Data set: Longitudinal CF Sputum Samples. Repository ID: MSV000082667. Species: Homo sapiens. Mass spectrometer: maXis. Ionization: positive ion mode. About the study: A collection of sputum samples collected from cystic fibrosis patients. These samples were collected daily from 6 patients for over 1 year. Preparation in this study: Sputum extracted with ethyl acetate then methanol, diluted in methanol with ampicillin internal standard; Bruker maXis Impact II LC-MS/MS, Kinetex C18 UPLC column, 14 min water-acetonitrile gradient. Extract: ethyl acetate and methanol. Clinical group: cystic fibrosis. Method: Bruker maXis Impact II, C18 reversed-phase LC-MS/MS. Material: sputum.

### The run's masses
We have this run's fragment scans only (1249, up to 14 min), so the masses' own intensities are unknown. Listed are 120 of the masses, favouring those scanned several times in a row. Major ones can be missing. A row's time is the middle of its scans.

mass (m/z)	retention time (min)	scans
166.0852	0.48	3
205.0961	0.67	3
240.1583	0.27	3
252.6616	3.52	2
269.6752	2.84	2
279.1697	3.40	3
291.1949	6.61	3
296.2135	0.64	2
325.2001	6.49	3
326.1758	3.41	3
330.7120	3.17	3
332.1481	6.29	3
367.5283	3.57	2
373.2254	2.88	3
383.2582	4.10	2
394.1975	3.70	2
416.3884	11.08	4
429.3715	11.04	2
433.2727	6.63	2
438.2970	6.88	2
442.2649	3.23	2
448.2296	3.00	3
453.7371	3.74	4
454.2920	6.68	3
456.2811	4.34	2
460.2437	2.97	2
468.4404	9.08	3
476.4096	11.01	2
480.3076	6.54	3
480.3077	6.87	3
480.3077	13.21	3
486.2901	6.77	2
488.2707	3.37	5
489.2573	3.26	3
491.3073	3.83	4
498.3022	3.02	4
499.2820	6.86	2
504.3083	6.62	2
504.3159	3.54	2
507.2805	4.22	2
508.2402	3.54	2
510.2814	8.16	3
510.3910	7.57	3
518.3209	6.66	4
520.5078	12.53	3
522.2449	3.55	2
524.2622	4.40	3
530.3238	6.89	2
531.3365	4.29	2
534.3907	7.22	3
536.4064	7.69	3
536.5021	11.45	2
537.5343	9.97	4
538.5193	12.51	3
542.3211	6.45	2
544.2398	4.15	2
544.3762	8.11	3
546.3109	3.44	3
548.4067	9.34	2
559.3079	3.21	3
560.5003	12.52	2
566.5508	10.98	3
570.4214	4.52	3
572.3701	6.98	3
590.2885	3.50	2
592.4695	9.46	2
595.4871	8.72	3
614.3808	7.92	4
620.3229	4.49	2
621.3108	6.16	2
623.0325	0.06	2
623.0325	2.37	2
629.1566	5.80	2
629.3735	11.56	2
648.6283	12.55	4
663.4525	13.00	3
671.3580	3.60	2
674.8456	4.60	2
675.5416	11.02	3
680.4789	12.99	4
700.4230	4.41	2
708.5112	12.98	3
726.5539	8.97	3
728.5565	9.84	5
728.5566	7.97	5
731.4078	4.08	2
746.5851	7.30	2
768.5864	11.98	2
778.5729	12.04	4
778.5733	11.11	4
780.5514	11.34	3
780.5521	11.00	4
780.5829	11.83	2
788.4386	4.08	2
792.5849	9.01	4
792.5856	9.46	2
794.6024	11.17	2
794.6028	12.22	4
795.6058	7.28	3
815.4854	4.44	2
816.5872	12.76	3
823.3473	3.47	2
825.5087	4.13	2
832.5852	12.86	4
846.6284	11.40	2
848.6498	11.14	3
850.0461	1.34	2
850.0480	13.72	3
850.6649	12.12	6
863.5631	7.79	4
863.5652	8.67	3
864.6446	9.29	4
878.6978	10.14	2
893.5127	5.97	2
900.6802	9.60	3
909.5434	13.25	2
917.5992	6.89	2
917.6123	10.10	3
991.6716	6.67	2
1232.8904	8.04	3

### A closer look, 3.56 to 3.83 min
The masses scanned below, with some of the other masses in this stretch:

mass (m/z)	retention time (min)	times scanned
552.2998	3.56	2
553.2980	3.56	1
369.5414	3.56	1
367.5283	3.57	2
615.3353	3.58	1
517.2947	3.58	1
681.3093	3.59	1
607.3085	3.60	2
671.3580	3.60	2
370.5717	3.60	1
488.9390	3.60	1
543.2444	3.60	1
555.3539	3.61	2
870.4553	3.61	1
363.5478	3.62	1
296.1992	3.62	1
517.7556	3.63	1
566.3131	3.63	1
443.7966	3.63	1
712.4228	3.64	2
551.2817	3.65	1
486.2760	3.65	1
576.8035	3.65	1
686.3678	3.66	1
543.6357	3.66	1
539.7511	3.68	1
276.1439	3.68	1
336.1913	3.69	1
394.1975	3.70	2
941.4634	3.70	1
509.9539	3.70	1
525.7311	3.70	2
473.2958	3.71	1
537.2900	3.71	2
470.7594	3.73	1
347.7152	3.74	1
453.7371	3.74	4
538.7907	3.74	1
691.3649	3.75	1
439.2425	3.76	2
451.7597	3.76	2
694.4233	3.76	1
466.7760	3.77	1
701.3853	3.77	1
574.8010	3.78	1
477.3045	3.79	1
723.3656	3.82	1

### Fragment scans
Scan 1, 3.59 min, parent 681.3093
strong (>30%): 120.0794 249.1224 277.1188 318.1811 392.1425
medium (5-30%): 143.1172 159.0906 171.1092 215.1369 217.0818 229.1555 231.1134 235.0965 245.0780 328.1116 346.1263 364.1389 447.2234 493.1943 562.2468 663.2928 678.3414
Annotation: Ion formula probably C30H45N6O12+.
Peak formulas, by exact mass: m/z 663.2928 C30H43N6O11+ loss of H2O | m/z 562.2468 C26H36N5O9+ loss of C4H9NO3 | m/z 493.1943 C27H29N2O7+ | m/z 447.2234 C27H31N2O4+ | m/z 392.1425 C18H22N3O7+ | m/z 364.1389 C19H18N5O3+ | m/z 328.1116 C13H18N3O7+ | m/z 249.1224 C13H17N2O3+ | m/z 245.0780 C12H11N3O3+• | m/z 235.0965 C14H11N4+ | m/z 229.1555 C14H19N3+• | m/z 217.0818 C9H9N6O+ | m/z 215.1369 C10H19N2O3+ | m/z 159.0906 C10H11N2+ | m/z 143.1172 C7H15N2O+ | m/z 120.0794 C8H10N+

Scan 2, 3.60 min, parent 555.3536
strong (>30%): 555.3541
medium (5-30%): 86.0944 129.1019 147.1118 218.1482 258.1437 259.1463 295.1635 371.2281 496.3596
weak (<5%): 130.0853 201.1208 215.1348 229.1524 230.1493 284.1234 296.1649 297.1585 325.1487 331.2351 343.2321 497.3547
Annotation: Small ions: 147.1118 C6H15N2O2+, 130.0853 C6H12NO2+, 129.1019 C6H13N2O+. No confident formula. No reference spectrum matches.

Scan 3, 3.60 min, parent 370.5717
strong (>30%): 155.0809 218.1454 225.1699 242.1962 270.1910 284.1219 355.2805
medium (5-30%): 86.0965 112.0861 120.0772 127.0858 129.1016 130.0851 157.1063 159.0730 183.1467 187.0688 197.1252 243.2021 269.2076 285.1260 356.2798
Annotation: Small ions: 155.0809 C7H11N2O2+, 130.0851 C6H12NO2+, 129.1016 C6H13N2O+, 127.0858 C6H11N2O+, 112.0861 C5H10N3+. No confident formula. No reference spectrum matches.

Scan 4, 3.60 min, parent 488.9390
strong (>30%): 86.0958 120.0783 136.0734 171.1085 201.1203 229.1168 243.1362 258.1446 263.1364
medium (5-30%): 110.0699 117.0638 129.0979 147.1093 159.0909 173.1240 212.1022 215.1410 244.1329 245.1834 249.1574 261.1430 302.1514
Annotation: Small ions: 159.0909 C10H11N2+, 110.0699 C5H8N3+, 86.0958 C5H12N+. Possible markers: 159.0909 (tryptophan immonium), 110.0699 (histidine immonium), 86.0958 (leucine or isoleucine immonium). No confident formula. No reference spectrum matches.

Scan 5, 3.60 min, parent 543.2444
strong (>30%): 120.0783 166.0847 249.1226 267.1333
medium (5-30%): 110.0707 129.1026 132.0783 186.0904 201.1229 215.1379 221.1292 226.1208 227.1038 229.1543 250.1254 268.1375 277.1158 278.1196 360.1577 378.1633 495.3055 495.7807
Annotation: Likely formula C27H34N4O8 ([M+H]+, ion C27H35N4O8+).

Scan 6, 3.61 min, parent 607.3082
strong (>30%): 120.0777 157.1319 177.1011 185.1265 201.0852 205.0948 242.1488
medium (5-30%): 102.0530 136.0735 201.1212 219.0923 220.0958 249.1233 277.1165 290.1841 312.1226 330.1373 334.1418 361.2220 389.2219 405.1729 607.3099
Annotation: Likely formula C28H42N6O9 ([M+H]+, ion C28H43N6O9+).
Peak formulas, by exact mass: m/z 607.3099 C28H43N6O9+ (precursor) | m/z 405.1729 C19H25N4O6+ | m/z 389.2219 C13H33N4O9+ | m/z 361.2220 C19H29N4O3+ | m/z 330.1373 C12H20N5O6+ | m/z 312.1226 C19H14N5+ | m/z 290.1841 C16H24N3O2+ | m/z 277.1165 C14H17N2O4+ | m/z 242.1488 C11H20N3O3+ | m/z 220.0958 C12H14NO3+ | m/z 201.1212 C9H17N2O3+ | m/z 201.0852 C8H13N2O4+ | m/z 185.1265 C9H17N2O2+ | m/z 177.1011 C10H13N2O+ | m/z 157.1319 C8H17N2O+ | m/z 136.0735 C6H8N4+•
Possible structures for C28H42N6O9 [M+H]+ (probability): CC(C)CC(NC(=O)C(C)N)C(=O)NCC(=O)NC(Cc1ccccc1)C(=O)NC(CCC(=O)O)C(=O)NC(C)C(=O)O (in silico): 11% | none of these: 89%

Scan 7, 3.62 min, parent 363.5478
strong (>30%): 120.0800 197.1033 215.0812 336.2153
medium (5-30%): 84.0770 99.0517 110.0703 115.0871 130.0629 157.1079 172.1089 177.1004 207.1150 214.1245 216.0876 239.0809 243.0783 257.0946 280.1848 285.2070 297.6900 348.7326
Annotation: Small ions: 120.0800 C8H10N+, 110.0703 C5H8N3+. Possible markers: 120.0800 (phenylalanine immonium). No confident formula. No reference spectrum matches.

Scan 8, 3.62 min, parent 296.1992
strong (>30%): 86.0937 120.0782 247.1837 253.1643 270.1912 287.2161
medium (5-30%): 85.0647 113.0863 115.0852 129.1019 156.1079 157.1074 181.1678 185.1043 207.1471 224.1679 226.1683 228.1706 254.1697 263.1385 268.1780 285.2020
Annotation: Small ions: 85.0647 C5H9O+. No confident formula. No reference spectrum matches.

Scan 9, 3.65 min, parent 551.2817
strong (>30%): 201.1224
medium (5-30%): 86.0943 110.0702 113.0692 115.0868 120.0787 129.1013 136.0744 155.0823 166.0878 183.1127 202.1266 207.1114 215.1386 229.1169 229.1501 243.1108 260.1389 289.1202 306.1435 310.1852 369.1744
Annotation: Likely formula C25H38N6O8 ([M+H]+, ion C25H39N6O8+).
Peak formulas, by exact mass: m/z 369.1744 C16H25N4O6+ loss of C9H14N2O2 | m/z 306.1435 C15H20N3O4+ | m/z 289.1202 C20H17O2+ | m/z 243.1108 C14H15N2O2+ | m/z 229.1169 C10H17N2O4+ | m/z 207.1114 C11H15N2O2+ | m/z 201.1224 C9H17N2O3+ | m/z 136.0744 C8H10NO+ | m/z 129.1013 C6H13N2O+ | m/z 115.0868 C5H11N2O+ | m/z 110.0702 C5H8N3+

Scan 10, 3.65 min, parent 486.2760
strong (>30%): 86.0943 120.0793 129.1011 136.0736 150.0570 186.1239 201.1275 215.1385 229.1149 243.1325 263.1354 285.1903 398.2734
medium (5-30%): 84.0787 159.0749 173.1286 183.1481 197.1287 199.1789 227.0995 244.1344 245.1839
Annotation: Small ions: 159.0749 C6H11N2O3+, 129.1011 C6H13N2O+, 120.0793 C8H10N+. Possible markers: 120.0793 (phenylalanine immonium). No confident formula. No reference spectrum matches.

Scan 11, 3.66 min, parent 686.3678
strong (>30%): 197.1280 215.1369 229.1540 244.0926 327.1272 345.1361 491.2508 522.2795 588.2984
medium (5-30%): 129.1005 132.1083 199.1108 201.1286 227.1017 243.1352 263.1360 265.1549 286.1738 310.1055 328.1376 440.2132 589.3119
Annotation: Ion formula probably C30H52N7O11+. A better scan would help confirm this.
Peak formulas, by exact mass: m/z 588.2984 C29H42N5O8+ | m/z 440.2132 C21H32N2O8+• | m/z 286.1738 C13H24N3O4+ | m/z 265.1549 C17H19N3+• | m/z 263.1360 C12H17N5O2+• | m/z 244.0926 C10H10N7O+ | m/z 243.1352 C14H17N3O+• | m/z 229.1540 C11H21N2O3+ | m/z 215.1369 C10H19N2O3+ | m/z 199.1108 C14H15O+ | m/z 197.1280 C10H17N2O2+ | m/z 129.1005 C6H13N2O+

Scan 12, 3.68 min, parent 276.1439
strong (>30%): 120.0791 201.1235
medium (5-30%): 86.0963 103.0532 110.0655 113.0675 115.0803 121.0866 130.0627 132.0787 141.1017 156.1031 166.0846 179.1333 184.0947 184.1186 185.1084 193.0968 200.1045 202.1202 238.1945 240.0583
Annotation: Small ions: 141.1017 C7H13N2O+, 86.0963 C5H12N+. Possible markers: 86.0963 (leucine or isoleucine immonium). No confident formula. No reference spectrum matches.

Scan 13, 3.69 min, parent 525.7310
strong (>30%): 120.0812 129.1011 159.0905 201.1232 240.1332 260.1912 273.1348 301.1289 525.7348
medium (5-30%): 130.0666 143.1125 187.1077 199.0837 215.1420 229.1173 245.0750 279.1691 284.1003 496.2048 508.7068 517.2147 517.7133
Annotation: Small ions: 159.0905 C10H11N2+, 129.1011 C6H13N2O+. Possible markers: 159.0905 (tryptophan immonium). No confident formula. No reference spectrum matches.

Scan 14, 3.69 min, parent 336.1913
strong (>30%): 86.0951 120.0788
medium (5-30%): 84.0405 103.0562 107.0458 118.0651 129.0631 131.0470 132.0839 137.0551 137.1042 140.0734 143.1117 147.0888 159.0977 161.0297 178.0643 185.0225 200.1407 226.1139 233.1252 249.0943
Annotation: Ion formula probably C17H26N3O4+.

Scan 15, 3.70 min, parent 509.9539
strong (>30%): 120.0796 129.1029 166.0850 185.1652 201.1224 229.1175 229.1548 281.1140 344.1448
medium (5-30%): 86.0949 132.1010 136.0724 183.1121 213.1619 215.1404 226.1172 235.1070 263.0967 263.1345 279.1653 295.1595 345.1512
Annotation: Small ions: 132.1010 C6H14NO2+, 120.0796 C8H10N+. Possible markers: 120.0796 (phenylalanine immonium). No confident formula. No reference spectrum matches.

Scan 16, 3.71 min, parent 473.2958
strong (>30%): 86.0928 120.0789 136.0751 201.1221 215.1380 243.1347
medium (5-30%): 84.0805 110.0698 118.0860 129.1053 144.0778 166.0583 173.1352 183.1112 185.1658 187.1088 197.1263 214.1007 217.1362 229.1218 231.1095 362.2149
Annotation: Likely formula C22H40N4O7 ([M+H]+, ion C22H41N4O7+). A better scan would help confirm this.
Peak formulas, by exact mass: m/z 362.2149 C17H32NO7+ loss of C5H9N3 | m/z 243.1347 C14H17N3O+• | m/z 215.1380 C10H19N2O3+ | m/z 201.1221 C9H17N2O3+ | m/z 197.1263 C10H17N2O2+ | m/z 187.1088 C11H13N3+• | m/z 183.1112 C9H15N2O2+ | m/z 136.0751 C8H10NO+ | m/z 118.0860 C5H12NO2+ | m/z 110.0698 C5H8N3+ | m/z 84.0805 C5H10N+

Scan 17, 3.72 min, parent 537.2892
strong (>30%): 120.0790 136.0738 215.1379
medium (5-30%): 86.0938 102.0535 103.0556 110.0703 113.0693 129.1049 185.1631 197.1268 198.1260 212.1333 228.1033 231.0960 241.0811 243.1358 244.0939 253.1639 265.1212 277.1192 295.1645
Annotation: Likely formula C26H40N4O8 ([M+H]+, ion C26H41N4O8+). Likely class: Polypeptides. A better scan would help confirm this.
Peak formulas, by exact mass: m/z 295.1645 C15H23N2O4+ | m/z 277.1192 C17H15N3O+• | m/z 265.1212 C18H17O2+ | m/z 244.0939 C12H12N4O2+• | m/z 243.1358 C16H19O2+ | m/z 241.0811 C10H13N2O5+ | m/z 231.0960 C9H15N2O5+ | m/z 215.1379 C10H19N2O3+ | m/z 198.1260 C14H16N+ | m/z 197.1268 C10H17N2O2+ | m/z 185.1631 C10H21N2O+ | m/z 120.0790 C8H10N+ | m/z 113.0693 C5H9N2O+ | m/z 110.0703 C5H8N3+ | m/z 102.0535 C4H8NO2+

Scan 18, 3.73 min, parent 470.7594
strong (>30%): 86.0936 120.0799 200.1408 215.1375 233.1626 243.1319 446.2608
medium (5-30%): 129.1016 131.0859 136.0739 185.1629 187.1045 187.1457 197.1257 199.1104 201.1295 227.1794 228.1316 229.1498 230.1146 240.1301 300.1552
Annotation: Small ions: 129.1016 C6H13N2O+, 120.0799 C8H10N+. Possible markers: 120.0799 (phenylalanine immonium). No confident formula. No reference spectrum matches.

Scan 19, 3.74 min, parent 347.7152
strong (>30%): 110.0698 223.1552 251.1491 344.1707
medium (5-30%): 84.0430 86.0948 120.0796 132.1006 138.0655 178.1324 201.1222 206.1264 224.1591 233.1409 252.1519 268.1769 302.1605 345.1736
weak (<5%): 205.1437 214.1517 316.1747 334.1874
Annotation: Small ions: 138.0655 C6H8N3O+, 120.0796 C8H10N+. No confident formula. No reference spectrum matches.

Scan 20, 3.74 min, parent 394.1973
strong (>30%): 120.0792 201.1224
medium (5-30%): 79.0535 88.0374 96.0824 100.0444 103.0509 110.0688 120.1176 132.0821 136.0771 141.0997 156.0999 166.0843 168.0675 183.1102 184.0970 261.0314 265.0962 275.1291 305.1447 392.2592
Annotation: Likely formula C19H27N3O6 ([M+H]+, ion C19H28N3O6+).
Peak formulas, by exact mass: m/z 265.0962 C16H13N2O2+ | m/z 201.1224 C9H17N2O3+ loss of C10H11NO3 | m/z 166.0843 C9H12NO2+ | m/z 156.0999 C8H14NO2+ | m/z 120.0792 C8H10N+ | m/z 79.0535 C6H7+
Possible structures for C19H27N3O6 [M+H]+ (probability): Asp-Leu-Phe, CC(C)CC(NC(=O)C(N)CC(=O)O)C(=O)NC(Cc1ccccc1)C(=O)O: 8% | Glu-Val-Phe, CC(C)C(NC(=O)C(N)CCC(=O)O)C(=O)NC(Cc1ccccc1)C(=O)O: 7% | Leu-Asp-Phe, CC(C)CC(N)C(=O)NC(CC(=O)O)C(=O)NC(Cc1ccccc1)C(=O)O: 5% | Asp-Ile-Phe, CCC(C)C(NC(=O)C(N)CC(=O)O)C(=O)NC(Cc1ccccc1)C(=O)O: 4% | none of these: 76%

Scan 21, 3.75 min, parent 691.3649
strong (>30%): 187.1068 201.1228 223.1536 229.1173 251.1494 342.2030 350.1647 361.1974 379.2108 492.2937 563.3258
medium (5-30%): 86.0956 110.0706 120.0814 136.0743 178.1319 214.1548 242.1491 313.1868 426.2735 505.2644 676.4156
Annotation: Small ions: 110.0706 C5H8N3+, 86.0956 C5H12N+. Possible markers: 110.0706 (histidine immonium), 86.0956 (leucine or isoleucine immonium). No confident formula. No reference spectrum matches.

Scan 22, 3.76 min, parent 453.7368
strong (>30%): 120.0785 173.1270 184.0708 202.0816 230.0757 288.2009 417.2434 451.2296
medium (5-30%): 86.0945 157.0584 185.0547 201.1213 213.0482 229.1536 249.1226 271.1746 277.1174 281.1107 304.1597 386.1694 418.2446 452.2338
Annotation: No confident formula. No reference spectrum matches.

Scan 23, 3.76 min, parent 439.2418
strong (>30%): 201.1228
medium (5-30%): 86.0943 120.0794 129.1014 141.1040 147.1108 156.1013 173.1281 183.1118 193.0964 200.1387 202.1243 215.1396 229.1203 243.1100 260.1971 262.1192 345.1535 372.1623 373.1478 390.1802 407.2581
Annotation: Ion formula probably C22H35N2O7+. A better scan would help confirm this.
Peak formulas, by exact mass: m/z 229.1203 C15H17O2+ | m/z 201.1228 C9H17N2O3+ | m/z 193.0964 C10H13N2O2+ | m/z 183.1118 C9H15N2O2+ | m/z 173.1281 C8H17N2O2+ | m/z 156.1013 C8H14NO2+ | m/z 129.1014 C6H13N2O+ | m/z 120.0794 C8H10N+

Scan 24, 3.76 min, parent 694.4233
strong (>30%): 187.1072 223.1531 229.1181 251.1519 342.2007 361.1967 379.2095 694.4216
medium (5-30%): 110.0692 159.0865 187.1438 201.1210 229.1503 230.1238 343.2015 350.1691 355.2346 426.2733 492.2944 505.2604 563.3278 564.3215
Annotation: Likely formula C32H55N9O8 ([M+H]+, ion C32H56N9O8+). A better scan would help confirm this.
Peak formulas, by exact mass: m/z 694.4216 C32H56N9O8+ (precursor) | m/z 564.3215 C25H42N9O6+ loss of C7H14O2 | m/z 426.2733 C25H36N3O3+ | m/z 361.1967 C17H25N6O3+ | m/z 355.2346 C22H31N2O2+ | m/z 251.1519 C17H19N2+ | m/z 229.1181 C11H13N6+ | m/z 187.1438 C9H19N2O2+ | m/z 187.1072 C8H15N2O3+ | m/z 159.0865 C5H11N4O2+

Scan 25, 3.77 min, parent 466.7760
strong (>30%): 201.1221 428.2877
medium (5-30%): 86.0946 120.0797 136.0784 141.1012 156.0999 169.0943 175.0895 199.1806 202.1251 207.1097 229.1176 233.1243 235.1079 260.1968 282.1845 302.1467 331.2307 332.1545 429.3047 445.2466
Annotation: Small ions: 141.1012 C7H13N2O+, 120.0797 C8H10N+. No confident formula. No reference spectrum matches.

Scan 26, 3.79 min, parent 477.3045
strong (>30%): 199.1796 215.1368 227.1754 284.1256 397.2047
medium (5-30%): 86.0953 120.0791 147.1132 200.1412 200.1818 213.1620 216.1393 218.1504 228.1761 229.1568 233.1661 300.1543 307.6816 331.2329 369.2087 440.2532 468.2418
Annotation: Small ions: 86.0953 C5H12N+. Possible markers: 86.0953 (leucine or isoleucine immonium). No confident formula. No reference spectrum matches.

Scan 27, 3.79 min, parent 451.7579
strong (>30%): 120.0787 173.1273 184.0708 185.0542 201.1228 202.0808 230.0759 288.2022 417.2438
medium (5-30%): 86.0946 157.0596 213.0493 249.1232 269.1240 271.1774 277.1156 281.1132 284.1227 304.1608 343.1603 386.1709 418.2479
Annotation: Small ions: 173.1273 C8H17N2O2+, 157.0596 C6H9N2O3+. No confident formula. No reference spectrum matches.

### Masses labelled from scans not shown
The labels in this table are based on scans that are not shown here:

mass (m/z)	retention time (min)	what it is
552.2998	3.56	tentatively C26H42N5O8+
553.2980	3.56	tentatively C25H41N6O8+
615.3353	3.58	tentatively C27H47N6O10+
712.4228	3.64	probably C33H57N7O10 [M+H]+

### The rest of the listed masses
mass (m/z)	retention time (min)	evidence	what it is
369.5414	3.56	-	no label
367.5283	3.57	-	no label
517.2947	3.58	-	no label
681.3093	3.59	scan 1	tentatively C30H45N6O12+
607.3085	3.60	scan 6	probably C28H42N6O9 [M+H]+
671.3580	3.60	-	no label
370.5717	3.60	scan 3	no label
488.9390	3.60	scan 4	no label
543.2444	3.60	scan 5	probably C27H34N4O8 [M+H]+
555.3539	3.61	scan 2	no label
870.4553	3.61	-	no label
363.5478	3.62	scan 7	no label
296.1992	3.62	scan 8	no label
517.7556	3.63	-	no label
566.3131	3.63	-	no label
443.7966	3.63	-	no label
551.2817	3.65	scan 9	probably C25H38N6O8 [M+H]+
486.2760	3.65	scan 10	no label
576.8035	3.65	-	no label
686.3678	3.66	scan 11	tentatively C30H52N7O11+
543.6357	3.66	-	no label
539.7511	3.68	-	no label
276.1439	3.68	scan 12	no label
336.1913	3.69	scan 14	tentatively C17H26N3O4+
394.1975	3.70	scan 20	probably C19H27N3O6 [M+H]+
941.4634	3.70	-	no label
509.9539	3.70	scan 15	no label
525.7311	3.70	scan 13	no label
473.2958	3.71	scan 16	probably C22H40N4O7 [M+H]+
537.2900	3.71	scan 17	probably C26H40N4O8 [M+H]+
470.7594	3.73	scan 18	no label
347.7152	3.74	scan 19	no label
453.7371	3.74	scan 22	no label
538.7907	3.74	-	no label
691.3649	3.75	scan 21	no label
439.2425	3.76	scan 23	tentatively C22H35N2O7+
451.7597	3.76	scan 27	no label
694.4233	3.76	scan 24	probably C32H55N9O8 [M+H]+
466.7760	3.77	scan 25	no label
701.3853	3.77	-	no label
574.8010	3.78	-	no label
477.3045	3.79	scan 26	no label
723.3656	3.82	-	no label